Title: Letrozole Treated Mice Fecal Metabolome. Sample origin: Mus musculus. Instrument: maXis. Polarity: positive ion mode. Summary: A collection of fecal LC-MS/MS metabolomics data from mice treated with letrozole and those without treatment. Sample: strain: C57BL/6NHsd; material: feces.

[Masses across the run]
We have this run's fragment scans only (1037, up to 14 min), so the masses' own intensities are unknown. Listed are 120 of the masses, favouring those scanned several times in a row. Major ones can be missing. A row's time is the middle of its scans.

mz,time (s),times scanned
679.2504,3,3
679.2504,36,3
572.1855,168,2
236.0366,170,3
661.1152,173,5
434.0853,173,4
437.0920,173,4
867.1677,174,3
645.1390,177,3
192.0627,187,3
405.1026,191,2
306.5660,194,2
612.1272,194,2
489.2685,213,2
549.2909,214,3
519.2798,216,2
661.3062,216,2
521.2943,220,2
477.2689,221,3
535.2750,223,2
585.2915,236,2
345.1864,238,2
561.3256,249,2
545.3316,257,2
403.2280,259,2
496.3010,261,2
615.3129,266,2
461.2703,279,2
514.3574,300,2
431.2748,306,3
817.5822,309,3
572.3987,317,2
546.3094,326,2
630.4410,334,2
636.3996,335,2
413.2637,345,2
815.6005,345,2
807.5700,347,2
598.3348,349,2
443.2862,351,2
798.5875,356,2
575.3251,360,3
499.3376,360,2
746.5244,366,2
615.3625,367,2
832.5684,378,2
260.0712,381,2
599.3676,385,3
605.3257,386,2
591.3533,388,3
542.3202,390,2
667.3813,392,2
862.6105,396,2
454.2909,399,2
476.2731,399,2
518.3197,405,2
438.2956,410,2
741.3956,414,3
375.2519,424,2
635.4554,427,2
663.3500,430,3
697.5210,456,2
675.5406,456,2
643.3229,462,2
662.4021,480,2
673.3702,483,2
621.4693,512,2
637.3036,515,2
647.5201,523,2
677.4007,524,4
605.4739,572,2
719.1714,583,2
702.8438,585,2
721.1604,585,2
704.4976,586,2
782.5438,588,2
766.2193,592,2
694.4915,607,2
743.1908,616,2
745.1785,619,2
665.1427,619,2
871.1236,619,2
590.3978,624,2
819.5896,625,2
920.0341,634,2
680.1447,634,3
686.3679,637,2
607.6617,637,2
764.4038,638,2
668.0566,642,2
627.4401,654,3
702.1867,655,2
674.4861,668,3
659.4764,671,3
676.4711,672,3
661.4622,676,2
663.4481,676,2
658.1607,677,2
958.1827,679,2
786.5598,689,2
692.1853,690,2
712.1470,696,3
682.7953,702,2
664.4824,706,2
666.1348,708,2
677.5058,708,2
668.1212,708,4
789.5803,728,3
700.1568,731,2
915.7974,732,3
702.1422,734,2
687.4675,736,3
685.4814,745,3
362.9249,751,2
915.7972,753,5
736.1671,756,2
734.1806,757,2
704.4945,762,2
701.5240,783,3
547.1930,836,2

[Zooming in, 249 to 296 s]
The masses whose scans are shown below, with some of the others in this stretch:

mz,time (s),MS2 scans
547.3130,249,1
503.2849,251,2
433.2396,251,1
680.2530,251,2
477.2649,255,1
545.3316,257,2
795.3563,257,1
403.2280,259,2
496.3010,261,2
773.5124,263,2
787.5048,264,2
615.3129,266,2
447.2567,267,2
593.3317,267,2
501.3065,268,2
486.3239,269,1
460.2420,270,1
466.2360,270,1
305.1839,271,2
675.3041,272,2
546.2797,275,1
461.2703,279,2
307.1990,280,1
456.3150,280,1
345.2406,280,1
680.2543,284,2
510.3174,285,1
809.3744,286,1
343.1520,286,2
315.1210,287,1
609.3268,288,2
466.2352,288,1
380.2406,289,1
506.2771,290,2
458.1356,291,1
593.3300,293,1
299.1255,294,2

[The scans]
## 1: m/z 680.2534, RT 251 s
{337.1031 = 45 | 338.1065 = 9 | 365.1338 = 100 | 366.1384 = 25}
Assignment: Candidate ion formulas, none certain: C32H42NO15+ 0.29.

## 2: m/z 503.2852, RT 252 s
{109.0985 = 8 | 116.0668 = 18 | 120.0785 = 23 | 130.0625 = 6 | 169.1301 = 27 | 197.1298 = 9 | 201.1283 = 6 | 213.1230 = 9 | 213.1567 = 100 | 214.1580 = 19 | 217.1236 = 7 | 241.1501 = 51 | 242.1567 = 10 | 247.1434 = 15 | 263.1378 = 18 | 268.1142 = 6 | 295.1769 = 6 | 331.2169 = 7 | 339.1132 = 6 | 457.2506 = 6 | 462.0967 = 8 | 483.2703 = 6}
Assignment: Likely formula C26H38N4O6 ([M+H]+, ion C26H39N4O6+). A better scan would help confirm this. Confidence 0.88.
Peaks:
  331.2169: C16H31N2O5+
  295.1769: C19H23N2O+
  268.1142: C13H18NO5+
  263.1378: C14H19N2O3+
  213.1567: C11H21N2O2+
  197.1298: C15H17+
  120.0785: C8H10N+

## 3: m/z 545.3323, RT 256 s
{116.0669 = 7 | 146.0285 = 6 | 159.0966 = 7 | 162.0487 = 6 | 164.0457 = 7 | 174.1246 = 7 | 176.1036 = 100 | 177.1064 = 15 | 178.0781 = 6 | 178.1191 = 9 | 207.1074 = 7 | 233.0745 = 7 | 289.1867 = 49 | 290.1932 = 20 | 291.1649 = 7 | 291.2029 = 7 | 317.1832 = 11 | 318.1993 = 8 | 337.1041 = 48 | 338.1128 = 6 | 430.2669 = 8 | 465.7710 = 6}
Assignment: Likely formula C29H44N4O6 ([M+H]+, ion C29H45N4O6+). A better scan would help confirm this. Confidence 0.72.
Peaks:
  430.2669: C24H36N3O4+
  318.1993: C14H28N3O5+
  317.1832: C18H25N2O3+
  291.2029: C17H27N2O2+
  290.1932: C14H28NO5+
  289.1867: C17H25N2O2+
  233.0745: C8H13N2O6+
  207.1074: C6H15N4O4+
  174.1246: C12H16N+
  162.0487: C4H8N3O4+

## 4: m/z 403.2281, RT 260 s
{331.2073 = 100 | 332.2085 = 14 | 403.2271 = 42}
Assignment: Likely formula C18H36O8 ([M+Na]+, ion C18H36NaO8+). Confidence 0.85.

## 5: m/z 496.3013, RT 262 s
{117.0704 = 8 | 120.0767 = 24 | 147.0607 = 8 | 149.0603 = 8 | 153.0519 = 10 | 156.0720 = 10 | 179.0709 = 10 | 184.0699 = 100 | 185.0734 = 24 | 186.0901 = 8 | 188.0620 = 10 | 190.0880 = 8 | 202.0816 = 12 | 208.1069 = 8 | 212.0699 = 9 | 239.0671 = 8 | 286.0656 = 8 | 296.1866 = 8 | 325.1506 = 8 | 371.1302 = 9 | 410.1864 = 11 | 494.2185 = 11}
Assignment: Tentative composition C23H47NO8P+. A better scan would help confirm this. Confidence 0.84.
Peaks:
  410.1864: C17H33NO8P+ loss of C6H14
  286.0656: C8H17NO8P+
  208.1069: C8H19NO3P+
  202.0816: C5H17NO5P+
  186.0901: C12H12NO+
  153.0519: C8H9O3+

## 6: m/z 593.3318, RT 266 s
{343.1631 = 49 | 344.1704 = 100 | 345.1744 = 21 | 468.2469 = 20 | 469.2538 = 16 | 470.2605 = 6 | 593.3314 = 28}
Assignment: Likely formula C33H44N4O6 ([M+H]+, ion C33H45N4O6+). Confidence 0.74.
Peaks:
  593.3314: C33H45N4O6+ (precursor)
  469.2538: C28H37O6+
  344.1704: C22H22N3O+
Ranked candidates for C33H44N4O6 [M+H]+:
  CCC1=C(C)C(Cc2[nH]c(C=C3N=C(CC4NC(=O)C(C)C4CC)C(C)=C3CCC(=O)O)c(CCC(=O)O)c2C)NC1=O (in silico), p=0.16
  not listed, p=0.84

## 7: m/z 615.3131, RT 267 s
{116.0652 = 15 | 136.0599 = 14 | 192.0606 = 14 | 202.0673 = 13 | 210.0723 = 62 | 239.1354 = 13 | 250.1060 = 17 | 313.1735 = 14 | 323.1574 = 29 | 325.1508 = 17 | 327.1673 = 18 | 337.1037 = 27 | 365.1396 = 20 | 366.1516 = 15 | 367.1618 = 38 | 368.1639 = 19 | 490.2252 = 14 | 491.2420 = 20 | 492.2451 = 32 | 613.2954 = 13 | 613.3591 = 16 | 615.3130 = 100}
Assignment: Comes out with scan 6, and the two masses fit one molecule, C33H44N4O6, as [M+H]+ there and [M+Na]+ here. The ion is then C33H44N4NaO6+.
Peaks:
  615.3130: C33H44N4NaO6+ (precursor)
  491.2420: C31H31N4O2+
  250.1060: C13H16NO4+
  136.0599: C4H10NO4+
Ranked candidates for C33H44N4O6 [M+Na]+:
  Urobilinogen, CCC1=C(C)C(Cc2[nH]c(Cc3[nH]c(CC4NC(=O)C(C)=C4CC)c(C)c3CCC(=O)O)c(CCC(=O)O)c2C)NC1=O, p=0.46
  not listed, p=0.54

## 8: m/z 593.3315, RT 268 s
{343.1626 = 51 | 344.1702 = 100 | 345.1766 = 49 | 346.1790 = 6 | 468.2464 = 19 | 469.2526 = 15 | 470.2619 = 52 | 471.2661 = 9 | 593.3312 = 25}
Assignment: Likely formula C33H44N4O6 ([M+H]+, ion C33H45N4O6+). Confidence 0.98.
Peaks:
  593.3312: C33H45N4O6+ (precursor)
  469.2526: C28H37O6+
  345.1766: C19H25N2O4+
  344.1702: C22H22N3O+
  343.1626: C19H23N2O4+
Ranked candidates for C33H44N4O6 [M+H]+:
  Urobilinogen, CCC1=C(C)C(Cc2[nH]c(Cc3[nH]c(CC4NC(=O)C(C)=C4CC)c(C)c3CCC(=O)O)c(CCC(=O)O)c2C)NC1=O, p=0.49
  CCC1=C(C)C(Cc2[nH]c(Cc3[nH]c(CC4NC(=O)C(CC)=C4C)c(C)c3CCC(=O)O)c(CCC(=O)O)c2C)NC1=O, p=0.03
  CCC=C(C)C(Cc1[nH]c(C=C2N=C(CC3NC(=O)C(C)=C3CC)C(C)=C2CCC(=O)O)c(CCC(=O)O)c1C)NC=O, p=0.03
  not listed, p=0.45

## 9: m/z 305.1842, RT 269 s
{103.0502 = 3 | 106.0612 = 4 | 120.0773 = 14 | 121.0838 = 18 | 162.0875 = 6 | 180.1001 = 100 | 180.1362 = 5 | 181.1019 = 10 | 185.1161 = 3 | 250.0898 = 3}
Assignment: Candidate ion formulas, none certain: C17H25N2O3+ 0.34. By mass alone: 121.0838 C5H13O3+.

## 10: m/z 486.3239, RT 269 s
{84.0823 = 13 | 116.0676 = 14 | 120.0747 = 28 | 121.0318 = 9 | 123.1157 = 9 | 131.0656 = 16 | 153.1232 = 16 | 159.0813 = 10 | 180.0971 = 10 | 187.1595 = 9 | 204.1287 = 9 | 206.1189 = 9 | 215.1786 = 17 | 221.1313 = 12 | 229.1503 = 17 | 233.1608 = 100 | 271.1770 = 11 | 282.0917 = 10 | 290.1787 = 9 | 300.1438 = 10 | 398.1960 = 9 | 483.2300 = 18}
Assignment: By mass alone: 123.1157 C9H15+.

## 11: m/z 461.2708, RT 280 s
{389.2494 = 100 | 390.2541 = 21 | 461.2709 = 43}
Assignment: [M+Na]+ of C21H42O9; a weak lead is CCCCCCOCCOCCOCCOCCOCCOCCOCCC(=O)O or something close to it. Confidence 0.51.
Ranked candidates for C21H42O9 [M+Na]+:
  CCCCCCOCCOCCOCCOCCOCCOCCOCCC(=O)O, p=0.38
  CC(O)COC(C)COC(C)COC(C)COC(C)COC(C)COCCC(=O)O, p=0.17
  CC(O)COC(C)COC(C)COC(C)COC(C)COC(C)COC(C)C(=O)O (in silico), p=0.03
  not listed, p=0.42

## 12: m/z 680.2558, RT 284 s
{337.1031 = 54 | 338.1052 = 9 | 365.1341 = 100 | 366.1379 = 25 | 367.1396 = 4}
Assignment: Candidate ion formulas, none certain: C32H42NO15+ 0.09.

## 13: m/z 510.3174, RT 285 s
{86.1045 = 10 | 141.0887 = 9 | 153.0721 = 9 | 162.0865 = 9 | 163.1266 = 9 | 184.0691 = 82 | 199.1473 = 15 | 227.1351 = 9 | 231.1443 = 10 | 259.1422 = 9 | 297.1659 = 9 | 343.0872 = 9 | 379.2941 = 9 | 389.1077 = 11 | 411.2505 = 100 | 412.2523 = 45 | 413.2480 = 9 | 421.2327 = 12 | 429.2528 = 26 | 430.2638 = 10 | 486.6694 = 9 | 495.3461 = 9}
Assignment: Tentative composition C24H49NO8P+. Confidence 0.55.
Peaks:
  411.2505: C22H38NO4P+•
  379.2941: C20H44O4P+
  259.1422: C13H24O3P+
  199.1473: C15H19+
  141.0887: C8H13O2+

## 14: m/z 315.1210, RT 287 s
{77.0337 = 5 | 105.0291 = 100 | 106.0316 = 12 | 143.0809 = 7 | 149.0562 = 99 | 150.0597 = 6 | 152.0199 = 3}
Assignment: Composition C18H19O5+; not identified further. A better scan would help confirm this. Much of the strong signal is not assigned to this ion.

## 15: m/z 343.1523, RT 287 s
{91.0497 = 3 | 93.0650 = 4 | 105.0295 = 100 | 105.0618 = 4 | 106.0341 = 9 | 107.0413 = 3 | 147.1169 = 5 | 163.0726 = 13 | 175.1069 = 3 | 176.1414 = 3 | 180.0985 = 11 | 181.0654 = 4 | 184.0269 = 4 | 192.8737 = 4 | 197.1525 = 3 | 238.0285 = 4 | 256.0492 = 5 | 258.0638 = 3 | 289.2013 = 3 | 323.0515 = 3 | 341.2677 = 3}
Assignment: Composition C20H23O5+; not identified further. Much of the strong signal is not assigned to this ion.

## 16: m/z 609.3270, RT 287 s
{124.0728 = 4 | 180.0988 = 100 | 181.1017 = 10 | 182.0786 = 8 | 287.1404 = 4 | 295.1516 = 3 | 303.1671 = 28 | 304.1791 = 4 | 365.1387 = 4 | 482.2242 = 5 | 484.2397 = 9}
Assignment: Likely formula C33H44N4O7 ([M+H]+, ion C33H45N4O7+). Confidence 0.83. Class: Tetrapyrroles and derivatives.
Peaks:
  303.1671: C17H23N2O3+
  182.0786: C9H12NO3+

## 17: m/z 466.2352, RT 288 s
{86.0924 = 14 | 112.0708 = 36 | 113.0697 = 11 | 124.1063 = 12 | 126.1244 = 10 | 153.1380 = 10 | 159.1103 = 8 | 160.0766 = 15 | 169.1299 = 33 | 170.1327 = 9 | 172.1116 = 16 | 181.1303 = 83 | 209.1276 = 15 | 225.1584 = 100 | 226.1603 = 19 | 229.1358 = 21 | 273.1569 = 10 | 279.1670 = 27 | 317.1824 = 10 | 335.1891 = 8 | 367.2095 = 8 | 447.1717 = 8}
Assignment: Likely formula C23H35N3O5S ([M+H]+, ion C23H36N3O5S+). Confidence 0.87.
Peaks:
  317.1824: C18H25N2O3+
  279.1670: C15H23N2O3+
  273.1569: C16H21N2O2+
  229.1358: C11H21N2OS+
  225.1584: C12H21N2O2+
  181.1303: C10H17N2O+
  160.0766: C7H14NOS+
  159.1103: C7H15N2O2+
  153.1380: C9H17N2+
  113.0697: C5H9N2O+

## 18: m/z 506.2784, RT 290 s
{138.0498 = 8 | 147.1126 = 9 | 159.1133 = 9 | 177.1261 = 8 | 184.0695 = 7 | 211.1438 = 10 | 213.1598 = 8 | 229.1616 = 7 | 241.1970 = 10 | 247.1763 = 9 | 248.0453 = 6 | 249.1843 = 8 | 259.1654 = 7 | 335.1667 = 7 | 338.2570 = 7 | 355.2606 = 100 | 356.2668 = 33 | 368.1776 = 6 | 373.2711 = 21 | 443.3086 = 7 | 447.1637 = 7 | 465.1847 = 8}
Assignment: Likely formula C24H40O8S ([M+NH4]+, ion C24H44NO8S+). A better scan would help confirm this. Confidence 0.73.
Peaks:
  373.2711: C21H41O3S+
  355.2606: C21H39O2S+
  335.1667: C15H27O8+
  259.1654: C17H23O2+
  249.1843: C13H29O2S+
  241.1970: C15H29S+
  177.1261: C12H17O+

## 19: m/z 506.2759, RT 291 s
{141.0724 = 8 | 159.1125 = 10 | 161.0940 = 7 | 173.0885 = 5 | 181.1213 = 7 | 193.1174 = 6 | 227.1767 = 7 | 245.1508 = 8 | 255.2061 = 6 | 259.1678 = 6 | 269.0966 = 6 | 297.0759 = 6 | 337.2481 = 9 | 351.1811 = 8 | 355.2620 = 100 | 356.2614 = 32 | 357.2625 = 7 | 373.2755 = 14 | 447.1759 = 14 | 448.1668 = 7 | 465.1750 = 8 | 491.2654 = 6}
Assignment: Likely formula C24H40O8S ([M+NH4]+, ion C24H44NO8S+). Confidence 0.78.
Peaks:
  373.2755: C21H41O3S+
  355.2620: C21H39O2S+
  351.1811: C16H31O6S+
  269.0966: C17H17OS+
  259.1678: C17H23O2+
  255.2061: C19H27+
  245.1508: C16H21O2+
  227.1767: C17H23+
  181.1213: C11H17O2+
  161.0940: C11H13O+
  141.0724: C8H13S+
Ranked candidates for C24H40O8S [M+NH4]+:
  Cholic acid 3-sulfate, CC(CCC(=O)O)C1CCC2C3C(O)CC4CC(OS(=O)(=O)O)CCC4(C)C3CC(O)C12C, p=0.10
  not listed, p=0.90

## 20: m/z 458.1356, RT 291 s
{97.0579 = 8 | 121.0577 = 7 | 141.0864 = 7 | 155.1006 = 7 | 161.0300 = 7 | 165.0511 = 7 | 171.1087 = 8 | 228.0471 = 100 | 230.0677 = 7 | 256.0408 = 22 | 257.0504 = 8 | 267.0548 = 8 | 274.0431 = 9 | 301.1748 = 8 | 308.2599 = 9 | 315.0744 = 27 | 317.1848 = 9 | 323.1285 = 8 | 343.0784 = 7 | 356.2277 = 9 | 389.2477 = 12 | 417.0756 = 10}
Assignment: Unassigned.

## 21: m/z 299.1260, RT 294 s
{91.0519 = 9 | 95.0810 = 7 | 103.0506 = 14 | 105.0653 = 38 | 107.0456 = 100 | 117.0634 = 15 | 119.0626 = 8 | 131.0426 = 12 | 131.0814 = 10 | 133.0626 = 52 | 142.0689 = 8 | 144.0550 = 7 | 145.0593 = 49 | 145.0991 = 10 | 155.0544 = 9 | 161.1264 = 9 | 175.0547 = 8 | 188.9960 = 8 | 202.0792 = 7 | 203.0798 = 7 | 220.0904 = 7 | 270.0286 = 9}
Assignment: Composition C18H19O4+; not identified further. Much of the strong signal is not assigned to this ion.

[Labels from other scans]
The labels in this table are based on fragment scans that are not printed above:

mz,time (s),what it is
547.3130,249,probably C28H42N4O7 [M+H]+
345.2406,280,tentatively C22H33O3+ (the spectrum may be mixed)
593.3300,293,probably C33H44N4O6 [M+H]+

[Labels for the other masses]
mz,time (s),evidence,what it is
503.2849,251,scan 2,probably C26H38N4O6 [M+H]+
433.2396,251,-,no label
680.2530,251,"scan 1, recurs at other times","no label (perhaps background, or a peak's tail)"
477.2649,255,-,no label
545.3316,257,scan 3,probably C29H44N4O6 [M+H]+
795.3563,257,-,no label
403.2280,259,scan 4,probably C18H36O8 [M+Na]+
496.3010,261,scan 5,tentatively C23H47NO8P+
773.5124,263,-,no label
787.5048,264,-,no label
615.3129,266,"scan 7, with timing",probably [M+Na]+ of the molecule that gives 593.3317 (C33H44N4O6)
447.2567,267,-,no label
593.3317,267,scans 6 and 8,probably C33H44N4O6 [M+H]+
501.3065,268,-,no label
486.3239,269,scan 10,no label
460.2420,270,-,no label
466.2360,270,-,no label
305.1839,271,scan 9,no label
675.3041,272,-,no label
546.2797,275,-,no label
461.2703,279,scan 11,"tentatively CCCCCCOCCOCCOCCOCCOCCOCCOCCC(=O)O or an isomer, C21H42O9 [M+Na]+, usually a lab contaminant"
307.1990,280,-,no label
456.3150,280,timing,"probably [M+NH4]+ of the molecule that gives 461.2703 (tentatively CCCCCCOCCOCCOCCOCCOCCOCCOCCC(=O)O or an isomer), usually a lab contaminant"
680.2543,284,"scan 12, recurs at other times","no label (perhaps background, or a peak's tail)"
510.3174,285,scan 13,tentatively C24H49NO8P+
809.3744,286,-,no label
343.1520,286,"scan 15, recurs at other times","probably C20H23O5+ (the spectrum may be mixed) (perhaps background, or a peak's tail)"
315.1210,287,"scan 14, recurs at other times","probably C18H19O5+ (the spectrum may be mixed) (perhaps background, or a peak's tail)"
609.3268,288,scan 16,probably C33H44N4O7 [M+H]+
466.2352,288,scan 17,probably C23H35N3O5S [M+H]+
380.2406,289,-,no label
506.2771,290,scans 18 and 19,probably C24H40O8S [M+NH4]+
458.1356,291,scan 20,no label
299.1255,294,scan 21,probably C18H19O4+ (the spectrum may be mixed)

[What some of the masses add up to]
- At 267 s, 2 masses probably come from one molecule, C33H44N4O6: 593.3317 [M+H]+ and 615.3129 [M+Na]+.
- At 279 s, 2 masses probably come from one molecule, tentatively CCCCCCOCCOCCOCCOCCOCCOCCOCCC(=O)O or an isomer (C21H42O9), usually a lab contaminant: 461.2703 [M+Na]+ and 456.3150 [M+NH4]+.